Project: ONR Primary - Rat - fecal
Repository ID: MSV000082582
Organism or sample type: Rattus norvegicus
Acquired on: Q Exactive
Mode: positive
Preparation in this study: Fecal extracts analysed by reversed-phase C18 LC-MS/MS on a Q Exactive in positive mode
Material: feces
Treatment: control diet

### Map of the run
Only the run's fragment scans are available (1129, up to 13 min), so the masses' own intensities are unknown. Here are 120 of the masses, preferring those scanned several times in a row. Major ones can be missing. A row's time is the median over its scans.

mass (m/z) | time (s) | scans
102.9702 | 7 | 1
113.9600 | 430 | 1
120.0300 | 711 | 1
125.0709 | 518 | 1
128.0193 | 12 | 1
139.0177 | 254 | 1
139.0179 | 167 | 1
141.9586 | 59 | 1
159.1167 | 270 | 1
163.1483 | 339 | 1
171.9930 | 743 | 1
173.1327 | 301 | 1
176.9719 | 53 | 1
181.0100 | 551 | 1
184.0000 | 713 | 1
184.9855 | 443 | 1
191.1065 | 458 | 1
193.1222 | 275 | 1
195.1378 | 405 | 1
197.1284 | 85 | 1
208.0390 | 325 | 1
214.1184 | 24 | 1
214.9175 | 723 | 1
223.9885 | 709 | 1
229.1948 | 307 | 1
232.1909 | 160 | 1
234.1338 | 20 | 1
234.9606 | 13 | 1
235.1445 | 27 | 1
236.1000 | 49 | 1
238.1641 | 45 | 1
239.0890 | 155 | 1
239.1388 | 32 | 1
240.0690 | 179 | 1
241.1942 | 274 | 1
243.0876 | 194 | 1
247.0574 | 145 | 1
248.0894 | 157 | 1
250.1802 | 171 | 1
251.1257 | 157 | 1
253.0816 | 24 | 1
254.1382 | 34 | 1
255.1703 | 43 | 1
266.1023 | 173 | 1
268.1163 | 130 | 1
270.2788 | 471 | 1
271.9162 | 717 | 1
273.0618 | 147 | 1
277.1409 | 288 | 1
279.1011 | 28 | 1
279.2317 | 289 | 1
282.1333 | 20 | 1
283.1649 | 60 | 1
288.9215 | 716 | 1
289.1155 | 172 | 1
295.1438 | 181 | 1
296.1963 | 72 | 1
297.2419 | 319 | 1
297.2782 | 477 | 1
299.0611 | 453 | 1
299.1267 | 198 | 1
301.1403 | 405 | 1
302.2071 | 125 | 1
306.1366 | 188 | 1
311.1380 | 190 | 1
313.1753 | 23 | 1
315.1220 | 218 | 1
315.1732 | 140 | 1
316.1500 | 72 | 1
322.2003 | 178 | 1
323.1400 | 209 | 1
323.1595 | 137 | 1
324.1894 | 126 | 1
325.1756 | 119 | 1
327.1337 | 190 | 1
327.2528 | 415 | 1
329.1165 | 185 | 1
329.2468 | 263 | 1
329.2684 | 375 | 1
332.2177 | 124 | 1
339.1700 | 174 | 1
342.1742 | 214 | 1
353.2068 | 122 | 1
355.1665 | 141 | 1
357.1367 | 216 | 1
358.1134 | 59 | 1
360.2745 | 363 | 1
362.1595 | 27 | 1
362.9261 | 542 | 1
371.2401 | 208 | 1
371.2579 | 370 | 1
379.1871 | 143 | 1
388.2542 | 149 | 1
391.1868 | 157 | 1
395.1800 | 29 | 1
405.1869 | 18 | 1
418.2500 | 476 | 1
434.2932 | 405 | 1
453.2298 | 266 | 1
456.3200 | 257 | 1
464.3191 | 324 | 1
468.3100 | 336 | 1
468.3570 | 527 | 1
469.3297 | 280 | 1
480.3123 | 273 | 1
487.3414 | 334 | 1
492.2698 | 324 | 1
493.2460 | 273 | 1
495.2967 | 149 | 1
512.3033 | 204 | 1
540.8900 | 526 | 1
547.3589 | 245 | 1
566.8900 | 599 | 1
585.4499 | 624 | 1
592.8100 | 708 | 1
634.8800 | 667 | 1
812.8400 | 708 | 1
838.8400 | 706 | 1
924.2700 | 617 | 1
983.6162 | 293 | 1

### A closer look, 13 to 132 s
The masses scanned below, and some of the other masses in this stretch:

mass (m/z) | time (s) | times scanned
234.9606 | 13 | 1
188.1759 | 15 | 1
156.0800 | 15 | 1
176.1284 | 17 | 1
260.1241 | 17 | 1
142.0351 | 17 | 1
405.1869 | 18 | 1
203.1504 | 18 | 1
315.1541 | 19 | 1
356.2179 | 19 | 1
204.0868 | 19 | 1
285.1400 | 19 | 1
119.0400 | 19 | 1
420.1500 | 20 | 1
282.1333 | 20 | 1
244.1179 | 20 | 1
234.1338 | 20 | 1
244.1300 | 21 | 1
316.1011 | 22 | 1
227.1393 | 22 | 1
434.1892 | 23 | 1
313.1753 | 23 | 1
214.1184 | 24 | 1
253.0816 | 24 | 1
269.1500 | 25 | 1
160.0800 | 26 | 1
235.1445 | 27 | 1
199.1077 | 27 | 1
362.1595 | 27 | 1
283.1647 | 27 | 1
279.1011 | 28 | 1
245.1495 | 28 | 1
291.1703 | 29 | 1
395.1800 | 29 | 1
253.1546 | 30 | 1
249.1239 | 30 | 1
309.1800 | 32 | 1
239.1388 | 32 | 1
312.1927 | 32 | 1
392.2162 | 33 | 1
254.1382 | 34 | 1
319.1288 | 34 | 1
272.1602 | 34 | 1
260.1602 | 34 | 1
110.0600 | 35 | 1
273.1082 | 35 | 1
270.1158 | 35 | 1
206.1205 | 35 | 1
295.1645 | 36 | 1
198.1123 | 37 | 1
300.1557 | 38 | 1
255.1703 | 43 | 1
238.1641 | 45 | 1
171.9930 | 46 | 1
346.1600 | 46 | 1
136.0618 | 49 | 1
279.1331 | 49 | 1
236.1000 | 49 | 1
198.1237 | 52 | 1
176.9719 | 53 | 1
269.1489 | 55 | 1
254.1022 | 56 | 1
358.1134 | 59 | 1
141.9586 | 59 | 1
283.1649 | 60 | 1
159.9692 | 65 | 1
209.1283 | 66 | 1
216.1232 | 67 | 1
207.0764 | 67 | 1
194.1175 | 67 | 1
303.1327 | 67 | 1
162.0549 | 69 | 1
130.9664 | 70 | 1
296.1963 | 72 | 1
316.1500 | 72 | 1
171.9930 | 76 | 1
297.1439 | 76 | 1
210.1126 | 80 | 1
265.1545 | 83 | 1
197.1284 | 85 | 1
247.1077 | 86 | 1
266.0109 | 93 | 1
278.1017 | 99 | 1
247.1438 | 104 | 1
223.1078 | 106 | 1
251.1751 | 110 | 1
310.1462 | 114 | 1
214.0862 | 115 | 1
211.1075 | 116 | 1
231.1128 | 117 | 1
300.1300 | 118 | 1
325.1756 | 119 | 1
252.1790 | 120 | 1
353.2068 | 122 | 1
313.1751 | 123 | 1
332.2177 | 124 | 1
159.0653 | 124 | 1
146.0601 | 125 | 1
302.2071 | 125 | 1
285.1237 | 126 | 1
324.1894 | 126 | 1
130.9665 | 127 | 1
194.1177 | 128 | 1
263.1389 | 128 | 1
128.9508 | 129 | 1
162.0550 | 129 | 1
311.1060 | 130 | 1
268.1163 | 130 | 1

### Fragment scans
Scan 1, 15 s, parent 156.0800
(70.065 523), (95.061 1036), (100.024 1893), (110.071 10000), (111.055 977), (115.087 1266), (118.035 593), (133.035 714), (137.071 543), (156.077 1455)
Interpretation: No annotation.

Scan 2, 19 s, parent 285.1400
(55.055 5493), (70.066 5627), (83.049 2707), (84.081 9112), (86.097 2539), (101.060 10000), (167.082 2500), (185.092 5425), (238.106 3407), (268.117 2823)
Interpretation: Low-mass fragments fit 86.097 C5H12N+, 84.081 C5H10N+, 83.049 C5H7O+, 70.066 C4H8N+, 55.055 C4H7+. Often a marker: 86.097 (leucine or isoleucine immonium), 84.081 (lysine or pipecolate immonium), 70.066 (proline immonium); isomers are possible.

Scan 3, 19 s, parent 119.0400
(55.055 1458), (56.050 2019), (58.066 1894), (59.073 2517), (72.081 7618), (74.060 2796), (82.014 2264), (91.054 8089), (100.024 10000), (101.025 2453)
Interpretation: Low-mass fragments fit 74.060 C3H8NO+, 58.066 C3H8N+, 56.050 C3H6N+, 55.055 C4H7+.

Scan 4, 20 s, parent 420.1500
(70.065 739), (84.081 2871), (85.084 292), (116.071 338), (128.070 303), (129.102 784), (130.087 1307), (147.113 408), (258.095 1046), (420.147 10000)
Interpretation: Ion formula probably C15H27NNaO11+. This scan alone may not settle the call.

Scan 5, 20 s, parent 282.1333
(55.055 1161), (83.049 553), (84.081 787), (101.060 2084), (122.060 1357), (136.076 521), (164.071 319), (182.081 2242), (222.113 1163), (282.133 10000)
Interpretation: Ion formula probably C14H20NO5+. This scan alone may not settle the call.

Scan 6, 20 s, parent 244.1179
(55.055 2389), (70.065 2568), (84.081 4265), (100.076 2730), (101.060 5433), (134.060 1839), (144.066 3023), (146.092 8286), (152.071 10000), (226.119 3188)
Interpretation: Likely formula C11H17NO5 ([M+H]+, ion C11H18NO5+). Class: Carboxylic acids and derivatives.
Possible structures for C11H17NO5 [M+H]+ (probability): 2-(cyclobutanecarbonylamino)hexanedioic acid, O=C(O)CCCC(NC(=O)C1CCC1)C(=O)O (0.32) | 2-(3-methylbut-2-enoylamino)hexanedioic acid, CC(C)=CC(=O)NC(CCCC(=O)O)C(=O)O (0.06) | something else (0.62)

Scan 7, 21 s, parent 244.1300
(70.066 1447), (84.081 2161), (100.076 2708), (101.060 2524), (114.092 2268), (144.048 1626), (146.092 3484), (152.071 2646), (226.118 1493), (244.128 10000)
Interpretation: Formula candidates: C10H18N3O4+, score 0.66. The first would be C10H17N3O4 as [M+H]+. Low-mass fragments fit 152.071 C8H10NO2+, 146.092 C5H12N3O2+, 114.092 C6H12NO+, 101.060 C5H9O2+, 84.081 C5H10N+. Often a marker: 84.081 (lysine or pipecolate immonium); isomers are possible.

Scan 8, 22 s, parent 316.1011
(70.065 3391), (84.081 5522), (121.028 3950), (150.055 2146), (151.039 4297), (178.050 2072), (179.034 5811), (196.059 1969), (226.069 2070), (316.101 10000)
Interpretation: Formula candidates: C13H18NO8+, score 0.19. Low-mass fragments fit 84.081 C5H10N+, 70.065 C4H8N+. Often a marker: 84.081 (lysine or pipecolate immonium), 70.065 (proline immonium); isomers are possible.

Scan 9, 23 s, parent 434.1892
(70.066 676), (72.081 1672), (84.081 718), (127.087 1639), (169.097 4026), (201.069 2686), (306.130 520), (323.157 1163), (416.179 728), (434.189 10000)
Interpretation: Likely formula C17H31N5O4S2 ([M+H]+, ion C17H32N5O4S2+).

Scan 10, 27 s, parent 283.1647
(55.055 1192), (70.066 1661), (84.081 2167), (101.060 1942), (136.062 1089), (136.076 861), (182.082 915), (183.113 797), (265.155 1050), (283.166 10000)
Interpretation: Ion formula probably C14H23N2O4+. The call may need more than this one scan.

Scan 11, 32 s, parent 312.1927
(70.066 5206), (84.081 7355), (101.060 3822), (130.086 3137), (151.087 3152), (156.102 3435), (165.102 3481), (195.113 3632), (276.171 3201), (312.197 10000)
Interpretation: Formula candidates: C15H26N3O4+, score 0.52. The first would be C15H25N3O4 as [M+H]+. Mass differences fit 2 H2O to 276.171. Low-mass fragments fit 156.102 C8H14NO2+, 151.087 C8H11N2O+, 101.060 C5H9O2+, 84.081 C5H10N+, 70.066 C4H8N+. Often a marker: 84.081 (lysine or pipecolate immonium), 70.066 (proline immonium); isomers are possible.

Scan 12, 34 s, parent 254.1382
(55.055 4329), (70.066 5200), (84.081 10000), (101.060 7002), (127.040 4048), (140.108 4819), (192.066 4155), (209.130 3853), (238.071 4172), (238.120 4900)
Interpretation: Ion formula probably C13H20NO4+. This scan alone may not settle the call.

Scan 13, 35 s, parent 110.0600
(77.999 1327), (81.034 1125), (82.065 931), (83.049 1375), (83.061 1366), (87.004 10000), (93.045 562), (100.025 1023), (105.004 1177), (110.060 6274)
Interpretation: The ion is C6H8NO+. Much of the strong signal is not assigned to this ion.

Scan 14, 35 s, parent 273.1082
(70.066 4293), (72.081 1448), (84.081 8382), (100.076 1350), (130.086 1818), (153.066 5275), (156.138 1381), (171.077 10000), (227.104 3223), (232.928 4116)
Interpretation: Ion formula probably C11H17N2O6+.

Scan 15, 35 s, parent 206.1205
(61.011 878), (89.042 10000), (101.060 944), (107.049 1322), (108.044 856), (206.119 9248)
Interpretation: Formula candidates: C9H20NO2S+, score 0.82. The first would be C9H19NO2S as [M+H]+.

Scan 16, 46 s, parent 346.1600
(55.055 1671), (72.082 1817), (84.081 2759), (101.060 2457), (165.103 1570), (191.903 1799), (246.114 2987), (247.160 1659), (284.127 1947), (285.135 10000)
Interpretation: Low-mass fragments fit 165.103 C9H13N2O+, 101.060 C5H9O2+, 84.081 C5H10N+, 72.082 C4H10N+, 55.055 C4H7+. Often a marker: 84.081 (lysine or pipecolate immonium); isomers are possible.

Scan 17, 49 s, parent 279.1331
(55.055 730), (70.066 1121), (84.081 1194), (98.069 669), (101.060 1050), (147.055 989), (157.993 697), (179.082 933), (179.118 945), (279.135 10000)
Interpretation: Ion formula probably C14H19N2O4+. This scan alone may not settle the call.

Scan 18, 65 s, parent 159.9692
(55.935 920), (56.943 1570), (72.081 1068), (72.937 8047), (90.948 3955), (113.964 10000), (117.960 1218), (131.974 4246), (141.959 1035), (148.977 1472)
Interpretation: Likely inorganic or metal-containing ion.

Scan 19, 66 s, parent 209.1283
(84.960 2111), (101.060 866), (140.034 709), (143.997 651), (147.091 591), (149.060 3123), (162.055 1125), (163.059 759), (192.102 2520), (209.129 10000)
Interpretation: Ion formula probably C11H17N2O2+.

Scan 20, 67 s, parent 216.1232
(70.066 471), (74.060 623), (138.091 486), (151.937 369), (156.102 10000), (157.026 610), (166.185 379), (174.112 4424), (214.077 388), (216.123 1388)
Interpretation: Likely formula C10H17NO4 ([M+H]+, ion C10H18NO4+).

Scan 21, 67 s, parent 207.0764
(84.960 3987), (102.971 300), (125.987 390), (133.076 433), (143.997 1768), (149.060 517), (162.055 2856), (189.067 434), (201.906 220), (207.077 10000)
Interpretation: Probably not a sample metabolite as such: calcium adduct ion, CaC4H15N4O3+.

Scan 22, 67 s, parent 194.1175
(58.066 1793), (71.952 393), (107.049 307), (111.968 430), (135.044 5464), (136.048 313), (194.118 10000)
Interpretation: [M]+ of C11H16NO2; a weak lead is (4-carboxyphenyl)methyl-trimethylazanium, C[N+](C)(C)Cc1ccc(C(=O)O)cc1 or something close to it.
Possible structures for C11H16NO2 [M]+ (probability): (4-carboxyphenyl)methyl-trimethylazanium, C[N+](C)(C)Cc1ccc(C(=O)O)cc1 (0.48) | (3-carboxyphenyl)methyl-trimethylazanium, C[N+](C)(C)Cc1cccc(C(=O)O)c1 (0.06) | something else (0.46)

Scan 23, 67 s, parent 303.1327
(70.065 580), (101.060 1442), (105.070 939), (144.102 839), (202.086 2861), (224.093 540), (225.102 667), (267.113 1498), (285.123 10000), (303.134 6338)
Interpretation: Formula candidates: C16H19N2O4+, score 0.82. The first would be C16H18N2O4 as [M+H]+. Mass differences fit H2O to 285.123, 2 H2O to 267.113. Low-mass fragments fit 144.102 C7H14NO2+, 105.070 C8H9+, 101.060 C5H9O2+, 70.065 C4H8N+.

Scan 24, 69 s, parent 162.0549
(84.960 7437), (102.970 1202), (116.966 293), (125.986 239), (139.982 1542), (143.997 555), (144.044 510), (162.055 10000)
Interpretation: Ion formula probably C9H8NO2+. May be an in-source fragment. Much of the strong signal is not assigned to this ion.

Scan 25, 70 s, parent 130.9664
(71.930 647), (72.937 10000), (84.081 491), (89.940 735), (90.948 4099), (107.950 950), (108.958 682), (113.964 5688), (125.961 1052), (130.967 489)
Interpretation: Likely inorganic or metal-containing ion.

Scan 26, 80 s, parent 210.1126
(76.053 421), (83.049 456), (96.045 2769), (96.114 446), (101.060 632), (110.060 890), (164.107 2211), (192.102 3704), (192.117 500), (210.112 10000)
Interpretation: Likely formula C11H15NO3 ([M+H]+, ion C11H16NO3+).
Possible structures for C11H15NO3 [M+H]+ (probability): 5-(4-hydroxyanilino)pentanoic acid, O=C(O)CCCCNc1ccc(O)cc1 (in silico) (0.07) | 2-(4-hydroxyanilino)-3-methylbutanoic acid, CC(C)C(Nc1ccc(O)cc1)C(=O)O (0.04) | something else (0.89)

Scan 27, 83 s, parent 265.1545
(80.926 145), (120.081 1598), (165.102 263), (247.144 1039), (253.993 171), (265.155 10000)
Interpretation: The ion is C14H21N2O3+.
Possible structures for C14H20N2O3 [M+H]+ (probability): CC(C)(C)OC(=O)NC(Cc1ccccc1)C(N)=O (0.18) | something else (0.82)

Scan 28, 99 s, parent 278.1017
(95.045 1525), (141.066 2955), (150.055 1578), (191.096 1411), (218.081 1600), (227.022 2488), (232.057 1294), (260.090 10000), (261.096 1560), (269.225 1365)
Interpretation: Mass differences fit C2H4O2 to 218.081. Low-mass fragments fit 141.066 C6H9N2O2+.

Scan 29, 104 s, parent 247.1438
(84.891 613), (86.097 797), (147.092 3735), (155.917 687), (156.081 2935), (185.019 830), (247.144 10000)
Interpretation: Ion formula probably C14H19N2O2+.

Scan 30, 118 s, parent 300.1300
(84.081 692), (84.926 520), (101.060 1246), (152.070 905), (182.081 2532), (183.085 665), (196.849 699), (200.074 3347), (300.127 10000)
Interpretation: Low-mass fragments fit 101.060 C5H9O2+, 84.081 C5H10N+. Often a marker: 84.081 (lysine or pipecolate immonium); isomers are possible.

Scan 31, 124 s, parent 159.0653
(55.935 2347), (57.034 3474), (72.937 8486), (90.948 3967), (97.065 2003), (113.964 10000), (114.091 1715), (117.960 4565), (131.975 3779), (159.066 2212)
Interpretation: Ion formula probably C7H11O4+. The call may need more than this one scan. Much of the strong signal is not assigned to this ion.

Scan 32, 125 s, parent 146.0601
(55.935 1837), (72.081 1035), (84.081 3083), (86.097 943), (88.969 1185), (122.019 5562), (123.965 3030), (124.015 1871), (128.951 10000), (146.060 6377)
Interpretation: Ion formula probably C9H8NO+. This scan alone may not settle the call. Much of the strong signal is not assigned to this ion.

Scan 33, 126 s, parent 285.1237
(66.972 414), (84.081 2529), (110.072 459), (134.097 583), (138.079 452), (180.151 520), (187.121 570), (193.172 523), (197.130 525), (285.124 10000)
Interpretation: Ion formula probably C16H17N2O3+. Another ion of the same compound would help confirm this.

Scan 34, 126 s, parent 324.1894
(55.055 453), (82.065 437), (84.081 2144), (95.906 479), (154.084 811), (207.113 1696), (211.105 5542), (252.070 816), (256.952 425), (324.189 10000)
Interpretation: Likely formula C14H27N3O4 ([M+Na]+, ion C14H27N3NaO4+).

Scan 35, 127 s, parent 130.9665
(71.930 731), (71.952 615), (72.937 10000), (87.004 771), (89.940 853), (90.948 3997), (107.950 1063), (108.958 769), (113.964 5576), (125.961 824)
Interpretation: Likely inorganic or metal-containing ion.

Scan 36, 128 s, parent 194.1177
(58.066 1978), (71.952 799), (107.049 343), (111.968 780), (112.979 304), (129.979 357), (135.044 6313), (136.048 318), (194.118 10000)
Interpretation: [M]+ of C11H16NO2; a weak lead is (4-carboxyphenyl)methyl-trimethylazanium, C[N+](C)(C)Cc1ccc(C(=O)O)cc1 or something close to it.
Possible structures for C11H16NO2 [M]+ (probability): (4-carboxyphenyl)methyl-trimethylazanium, C[N+](C)(C)Cc1ccc(C(=O)O)cc1 (0.48) | (3-carboxyphenyl)methyl-trimethylazanium, C[N+](C)(C)Cc1cccc(C(=O)O)c1 (0.06) | something else (0.46)

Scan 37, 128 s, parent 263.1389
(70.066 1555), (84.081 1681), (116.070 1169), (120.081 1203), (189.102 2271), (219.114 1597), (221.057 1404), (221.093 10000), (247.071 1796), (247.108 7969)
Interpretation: Ion formula probably C14H19N2O3+.

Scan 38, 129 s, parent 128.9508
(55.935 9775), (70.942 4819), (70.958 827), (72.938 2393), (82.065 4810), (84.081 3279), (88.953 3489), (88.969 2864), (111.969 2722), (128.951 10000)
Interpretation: Probably not a sample metabolite as such: iron adduct ion, FeC2H3NO2+.

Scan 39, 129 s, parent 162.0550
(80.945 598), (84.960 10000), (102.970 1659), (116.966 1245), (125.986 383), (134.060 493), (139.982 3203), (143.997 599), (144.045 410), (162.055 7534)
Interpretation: Probably not a sample metabolite as such: magnesium adduct ion, MgC3H12N3OS+.

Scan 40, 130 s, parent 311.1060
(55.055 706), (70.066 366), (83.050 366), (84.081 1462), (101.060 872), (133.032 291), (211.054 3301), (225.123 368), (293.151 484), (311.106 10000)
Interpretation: Formula candidates: C14H19N2O4S+, score 0.56. The first would be C14H18N2O4S as [M+H]+. Low-mass fragments fit 101.060 C5H9O2+, 84.081 C5H10N+, 83.050 C5H7O+, 70.066 C4H8N+, 55.055 C4H7+. Often a marker: 84.081 (lysine or pipecolate immonium); isomers are possible.

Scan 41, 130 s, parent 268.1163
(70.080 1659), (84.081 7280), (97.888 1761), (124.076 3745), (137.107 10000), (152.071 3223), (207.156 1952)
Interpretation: Low-mass fragments fit 152.071 C8H10NO2+, 137.107 C8H13N2+, 84.081 C5H10N+. Often a marker: 84.081 (lysine or pipecolate immonium); isomers are possible.

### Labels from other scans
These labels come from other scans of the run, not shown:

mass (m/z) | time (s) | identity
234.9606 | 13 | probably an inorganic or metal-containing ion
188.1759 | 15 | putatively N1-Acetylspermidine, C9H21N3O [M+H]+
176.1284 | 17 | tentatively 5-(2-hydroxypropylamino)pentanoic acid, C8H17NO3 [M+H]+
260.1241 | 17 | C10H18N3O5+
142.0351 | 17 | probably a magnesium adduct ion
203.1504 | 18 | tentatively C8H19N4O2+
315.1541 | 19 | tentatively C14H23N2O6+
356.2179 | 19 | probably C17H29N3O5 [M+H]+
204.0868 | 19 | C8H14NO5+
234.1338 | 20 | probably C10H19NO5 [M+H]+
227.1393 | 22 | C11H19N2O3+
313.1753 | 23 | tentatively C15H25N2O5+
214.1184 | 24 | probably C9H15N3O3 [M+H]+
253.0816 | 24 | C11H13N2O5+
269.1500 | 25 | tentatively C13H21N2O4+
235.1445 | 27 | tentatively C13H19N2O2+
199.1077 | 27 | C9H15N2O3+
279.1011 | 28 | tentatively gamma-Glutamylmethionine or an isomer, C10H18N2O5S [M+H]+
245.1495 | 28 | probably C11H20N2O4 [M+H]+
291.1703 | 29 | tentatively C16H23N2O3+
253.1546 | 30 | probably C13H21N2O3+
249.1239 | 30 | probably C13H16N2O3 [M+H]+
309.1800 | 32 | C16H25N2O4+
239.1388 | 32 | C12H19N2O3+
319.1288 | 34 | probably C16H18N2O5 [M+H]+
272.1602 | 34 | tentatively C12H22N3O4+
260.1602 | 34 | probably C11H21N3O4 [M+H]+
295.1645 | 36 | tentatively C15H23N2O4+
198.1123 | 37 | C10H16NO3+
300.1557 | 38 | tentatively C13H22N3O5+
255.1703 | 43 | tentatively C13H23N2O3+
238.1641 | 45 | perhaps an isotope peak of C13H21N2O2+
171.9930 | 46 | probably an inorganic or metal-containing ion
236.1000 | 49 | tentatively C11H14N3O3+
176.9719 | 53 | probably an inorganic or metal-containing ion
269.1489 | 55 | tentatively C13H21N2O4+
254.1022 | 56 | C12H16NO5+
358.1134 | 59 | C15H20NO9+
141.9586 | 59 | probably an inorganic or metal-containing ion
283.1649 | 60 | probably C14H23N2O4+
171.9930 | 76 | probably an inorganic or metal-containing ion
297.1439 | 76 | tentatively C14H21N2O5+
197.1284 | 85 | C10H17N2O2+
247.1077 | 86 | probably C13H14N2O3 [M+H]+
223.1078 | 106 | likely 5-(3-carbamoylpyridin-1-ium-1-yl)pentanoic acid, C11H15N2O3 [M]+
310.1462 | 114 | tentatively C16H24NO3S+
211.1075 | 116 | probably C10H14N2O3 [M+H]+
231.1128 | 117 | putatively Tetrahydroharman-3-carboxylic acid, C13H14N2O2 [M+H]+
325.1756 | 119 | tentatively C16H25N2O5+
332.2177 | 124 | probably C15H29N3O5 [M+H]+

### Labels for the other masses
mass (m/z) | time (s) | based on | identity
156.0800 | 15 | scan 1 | no label
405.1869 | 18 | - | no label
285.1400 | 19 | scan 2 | no label
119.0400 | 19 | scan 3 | no label
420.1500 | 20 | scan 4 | tentatively C15H27NNaO11+
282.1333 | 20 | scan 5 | tentatively C14H20NO5+
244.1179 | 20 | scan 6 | probably C11H17NO5 [M+H]+
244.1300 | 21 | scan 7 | no label
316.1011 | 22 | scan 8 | no label
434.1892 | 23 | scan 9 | probably C17H31N5O4S2 [M+H]+
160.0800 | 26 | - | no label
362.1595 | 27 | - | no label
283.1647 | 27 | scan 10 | tentatively C14H23N2O4+
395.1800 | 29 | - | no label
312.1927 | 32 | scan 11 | no label
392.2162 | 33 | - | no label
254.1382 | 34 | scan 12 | tentatively C13H20NO4+
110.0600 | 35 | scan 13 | probably C6H8NO+ (the spectrum may be mixed)
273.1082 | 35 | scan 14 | tentatively C11H17N2O6+
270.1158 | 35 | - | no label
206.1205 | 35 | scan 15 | no label
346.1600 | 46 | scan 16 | no label
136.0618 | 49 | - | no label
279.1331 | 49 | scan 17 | tentatively C14H19N2O4+
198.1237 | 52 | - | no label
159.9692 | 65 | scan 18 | probably an inorganic or metal-containing ion
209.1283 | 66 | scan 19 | tentatively C11H17N2O2+
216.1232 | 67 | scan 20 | probably C10H17NO4 [M+H]+
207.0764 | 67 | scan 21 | probably a calcium adduct ion
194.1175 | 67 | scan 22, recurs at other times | tentatively (4-carboxyphenyl)methyl-trimethylazanium or an isomer, C11H16NO2 [M]+, usually a lab contaminant (perhaps background, or a peak's tail)
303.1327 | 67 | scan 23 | no label
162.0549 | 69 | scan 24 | tentatively C9H8NO2+ (the spectrum may be mixed)
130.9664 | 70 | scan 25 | probably an inorganic or metal-containing ion
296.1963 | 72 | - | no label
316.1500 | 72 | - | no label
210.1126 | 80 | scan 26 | probably C11H15NO3 [M+H]+
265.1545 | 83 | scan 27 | C14H21N2O3+
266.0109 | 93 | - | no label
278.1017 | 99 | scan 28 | no label
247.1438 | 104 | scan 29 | tentatively C14H19N2O2+
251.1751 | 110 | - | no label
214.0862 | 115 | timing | probably [M+H-NH3]+ of the molecule that gives 231.1128 (putatively Tetrahydroharman-3-carboxylic acid)
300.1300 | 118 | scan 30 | no label
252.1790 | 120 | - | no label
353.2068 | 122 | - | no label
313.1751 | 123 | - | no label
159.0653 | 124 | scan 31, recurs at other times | tentatively C7H11O4+ (the spectrum may be mixed) (perhaps background, or a peak's tail)
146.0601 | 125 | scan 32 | tentatively C9H8NO+ (the spectrum may be mixed)
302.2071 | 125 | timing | probably [M+H]+ of the molecule that gives 324.1894 (C14H27N3O4)
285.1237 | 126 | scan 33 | tentatively C16H17N2O3+
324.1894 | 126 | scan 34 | probably C14H27N3O4 [M+Na]+
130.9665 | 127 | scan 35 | probably an inorganic or metal-containing ion
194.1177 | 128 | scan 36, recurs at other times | tentatively (4-carboxyphenyl)methyl-trimethylazanium or an isomer, C11H16NO2 [M]+, usually a lab contaminant (perhaps background, or a peak's tail)
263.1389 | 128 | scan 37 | tentatively C14H19N2O3+
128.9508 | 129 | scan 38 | probably an iron adduct ion
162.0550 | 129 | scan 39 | probably a magnesium adduct ion
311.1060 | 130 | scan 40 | no label
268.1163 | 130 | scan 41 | no label

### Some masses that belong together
- At 117 s, 2 masses probably come from one molecule, putatively Tetrahydroharman-3-carboxylic acid (C13H14N2O2): 231.1128 [M+H]+ and 214.0862 [M+H-NH3]+.
- At 126 s, 2 masses probably come from one molecule, C14H27N3O4: 324.1894 [M+Na]+ and 302.2071 [M+H]+.